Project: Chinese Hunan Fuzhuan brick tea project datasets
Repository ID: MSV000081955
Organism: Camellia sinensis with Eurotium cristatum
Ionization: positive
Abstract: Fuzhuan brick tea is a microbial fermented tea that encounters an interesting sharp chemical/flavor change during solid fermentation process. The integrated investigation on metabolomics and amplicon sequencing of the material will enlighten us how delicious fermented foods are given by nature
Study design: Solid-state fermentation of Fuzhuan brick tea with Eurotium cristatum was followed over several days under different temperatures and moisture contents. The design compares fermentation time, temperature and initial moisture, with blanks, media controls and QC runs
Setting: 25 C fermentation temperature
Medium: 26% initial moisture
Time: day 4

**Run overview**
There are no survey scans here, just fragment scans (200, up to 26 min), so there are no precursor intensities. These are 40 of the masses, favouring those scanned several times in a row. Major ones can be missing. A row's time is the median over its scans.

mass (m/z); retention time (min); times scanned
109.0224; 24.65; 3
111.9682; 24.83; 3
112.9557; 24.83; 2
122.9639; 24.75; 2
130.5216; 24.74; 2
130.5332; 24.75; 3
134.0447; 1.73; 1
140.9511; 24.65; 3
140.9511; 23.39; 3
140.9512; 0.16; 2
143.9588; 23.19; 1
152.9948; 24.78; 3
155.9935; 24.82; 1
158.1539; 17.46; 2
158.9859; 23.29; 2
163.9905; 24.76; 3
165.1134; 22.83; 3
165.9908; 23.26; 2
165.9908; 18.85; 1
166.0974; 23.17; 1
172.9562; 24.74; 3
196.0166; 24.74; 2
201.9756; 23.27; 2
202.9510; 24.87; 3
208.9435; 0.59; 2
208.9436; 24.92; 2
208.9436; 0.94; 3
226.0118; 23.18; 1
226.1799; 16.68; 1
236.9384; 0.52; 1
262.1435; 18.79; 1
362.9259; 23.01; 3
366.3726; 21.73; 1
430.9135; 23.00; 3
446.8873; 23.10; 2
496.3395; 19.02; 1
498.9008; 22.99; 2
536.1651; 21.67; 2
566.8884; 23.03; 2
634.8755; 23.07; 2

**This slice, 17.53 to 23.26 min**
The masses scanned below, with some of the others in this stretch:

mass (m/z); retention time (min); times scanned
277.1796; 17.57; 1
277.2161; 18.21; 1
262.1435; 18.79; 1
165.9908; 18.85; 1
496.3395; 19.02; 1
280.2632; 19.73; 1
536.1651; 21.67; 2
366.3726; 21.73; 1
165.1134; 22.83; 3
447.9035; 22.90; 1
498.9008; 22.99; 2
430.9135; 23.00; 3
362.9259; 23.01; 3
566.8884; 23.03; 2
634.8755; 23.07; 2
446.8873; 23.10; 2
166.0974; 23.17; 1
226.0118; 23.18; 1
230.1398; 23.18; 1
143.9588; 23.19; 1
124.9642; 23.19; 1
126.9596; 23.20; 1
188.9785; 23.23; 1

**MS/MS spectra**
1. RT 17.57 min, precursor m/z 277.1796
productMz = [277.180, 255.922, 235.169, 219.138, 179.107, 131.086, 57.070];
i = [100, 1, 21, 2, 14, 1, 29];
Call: [M+H]+ of C17H24O3; a weak lead is (2,6-ditert-butyl-4-formylphenyl) acetate, CC(=O)Oc1c(C(C)(C)C)cc(C=O)cc1C(C)(C)C or something close to it. Confidence 0.50.
Peak formulas, by exact mass: 277.180: precursor; 235.169: C15H23O2+ (loss of C2H2O); 219.138: C14H19O2+ (loss of C3H6O); 179.107: C11H15O2+ (loss of C6H10O); 57.070: C4H9+
Ranked candidates for C17H24O3 [M+H]+: 21% (2,6-ditert-butyl-4-formylphenyl) acetate, CC(=O)Oc1c(C(C)(C)C)cc(C=O)cc1C(C)(C)C; 5% (2,4-ditert-butyl-6-formylphenyl) acetate, CC(=O)Oc1c(C=O)cc(C(C)(C)C)cc1C(C)(C)C; 3% (3,6-ditert-butyl-2-formylphenyl) acetate, CC(=O)Oc1c(C(C)(C)C)ccc(C(C)(C)C)c1C=O; 3% CC(=O)OC=C1C=C(C(C)(C)C)C(=O)C(C(C)(C)C)=C1; 68% other

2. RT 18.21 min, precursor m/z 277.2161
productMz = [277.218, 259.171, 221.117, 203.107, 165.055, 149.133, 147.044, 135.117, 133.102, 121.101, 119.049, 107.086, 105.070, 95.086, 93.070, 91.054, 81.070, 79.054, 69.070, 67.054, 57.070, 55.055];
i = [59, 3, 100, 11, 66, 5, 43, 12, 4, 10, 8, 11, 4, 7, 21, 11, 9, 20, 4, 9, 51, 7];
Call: The ion is C18H29O2+.

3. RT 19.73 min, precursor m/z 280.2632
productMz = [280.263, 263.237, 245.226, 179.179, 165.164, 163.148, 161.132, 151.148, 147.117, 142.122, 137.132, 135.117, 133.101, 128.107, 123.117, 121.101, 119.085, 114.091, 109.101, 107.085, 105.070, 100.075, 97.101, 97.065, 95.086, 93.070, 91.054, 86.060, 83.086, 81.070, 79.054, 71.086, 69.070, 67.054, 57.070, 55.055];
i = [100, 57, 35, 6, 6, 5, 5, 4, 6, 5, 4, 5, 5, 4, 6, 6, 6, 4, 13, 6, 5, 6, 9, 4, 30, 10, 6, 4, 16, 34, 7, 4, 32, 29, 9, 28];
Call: A weak lead: FA 18:2 amide, C18H33NO, [M+H]+. Confidence 0.66.
Peak formulas, by exact mass: 280.263: precursor; 263.237: C18H31O+ (loss of NH3); 245.226: C18H29+ (loss of H2O + NH3); 179.179: C13H23+; 165.164: C12H21+; 163.148: C12H19+; 151.148: C11H19+; 147.117: C11H15+; 142.122: C8H16NO+; 137.132: C10H17+; 135.117: C10H15+; 133.101: C10H13+; 128.107: C7H14NO+; 123.117: C9H15+; 121.101: C9H13+; 119.085: C9H11+; 114.091: C6H12NO+; 109.101: C8H13+; 107.085: C8H11+; 105.070: C8H9+; 100.075: C5H10NO+; 97.101: C7H13+; 97.065: C6H9O+; 95.086: C7H11+; 93.070: C7H9+; 91.054: C7H7+; 86.060: C4H8NO+; 83.086: C6H11+; 81.070: C6H9+; 79.054: C6H7+; 71.086: C5H11+; 69.070: C5H9+; 67.054: C5H7+; 57.070: C4H9+; 55.055: C4H7+

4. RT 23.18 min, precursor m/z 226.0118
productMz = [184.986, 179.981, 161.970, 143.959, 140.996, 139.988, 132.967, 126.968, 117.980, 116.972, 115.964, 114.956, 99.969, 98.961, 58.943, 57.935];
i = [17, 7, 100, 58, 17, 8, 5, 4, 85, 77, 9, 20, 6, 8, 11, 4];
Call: Likely inorganic or metal-containing ion. Confidence 0.80.

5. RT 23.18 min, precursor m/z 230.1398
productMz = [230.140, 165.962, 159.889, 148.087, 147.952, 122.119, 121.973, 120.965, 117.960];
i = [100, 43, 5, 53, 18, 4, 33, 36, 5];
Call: The ion is C12H16N5+. A better scan would help confirm this.

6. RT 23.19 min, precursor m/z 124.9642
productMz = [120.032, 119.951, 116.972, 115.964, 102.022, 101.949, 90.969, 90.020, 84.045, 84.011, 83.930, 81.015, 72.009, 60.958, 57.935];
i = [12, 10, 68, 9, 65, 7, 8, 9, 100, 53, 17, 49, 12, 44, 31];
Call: Likely inorganic or metal-containing ion. A better scan would help confirm this. Confidence 0.78.

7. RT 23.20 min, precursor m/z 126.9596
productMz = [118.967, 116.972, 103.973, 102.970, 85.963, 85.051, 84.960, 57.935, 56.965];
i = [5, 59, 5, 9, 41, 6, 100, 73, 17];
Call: Likely inorganic or metal-containing ion. Confidence 0.80.

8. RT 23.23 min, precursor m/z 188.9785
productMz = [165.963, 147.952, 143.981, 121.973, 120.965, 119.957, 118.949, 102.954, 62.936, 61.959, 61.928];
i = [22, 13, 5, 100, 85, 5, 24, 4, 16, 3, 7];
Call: Likely inorganic or metal-containing ion. Confidence 0.80.

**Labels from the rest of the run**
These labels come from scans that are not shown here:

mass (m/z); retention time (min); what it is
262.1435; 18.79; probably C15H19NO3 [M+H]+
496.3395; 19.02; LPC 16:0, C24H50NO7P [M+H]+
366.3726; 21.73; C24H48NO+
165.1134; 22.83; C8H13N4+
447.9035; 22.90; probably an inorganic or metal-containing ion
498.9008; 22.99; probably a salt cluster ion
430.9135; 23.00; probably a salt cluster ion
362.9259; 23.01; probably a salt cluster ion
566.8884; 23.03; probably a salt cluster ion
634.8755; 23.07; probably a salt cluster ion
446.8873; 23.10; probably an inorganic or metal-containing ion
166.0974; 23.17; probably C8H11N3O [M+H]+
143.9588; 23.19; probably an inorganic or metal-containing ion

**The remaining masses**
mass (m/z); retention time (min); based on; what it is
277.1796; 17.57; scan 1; tentatively (2,6-ditert-butyl-4-formylphenyl) acetate or an isomer, C17H24O3 [M+H]+, usually a lab contaminant
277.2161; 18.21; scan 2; probably C18H29O2+
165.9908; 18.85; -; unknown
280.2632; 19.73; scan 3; tentatively FA 18:2 amide, C18H33NO [M+H]+
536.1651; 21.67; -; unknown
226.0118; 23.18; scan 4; probably an inorganic or metal-containing ion
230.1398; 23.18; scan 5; probably C12H16N5+
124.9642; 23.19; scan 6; probably an inorganic or metal-containing ion
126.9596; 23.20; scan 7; probably an inorganic or metal-containing ion
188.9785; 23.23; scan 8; probably an inorganic or metal-containing ion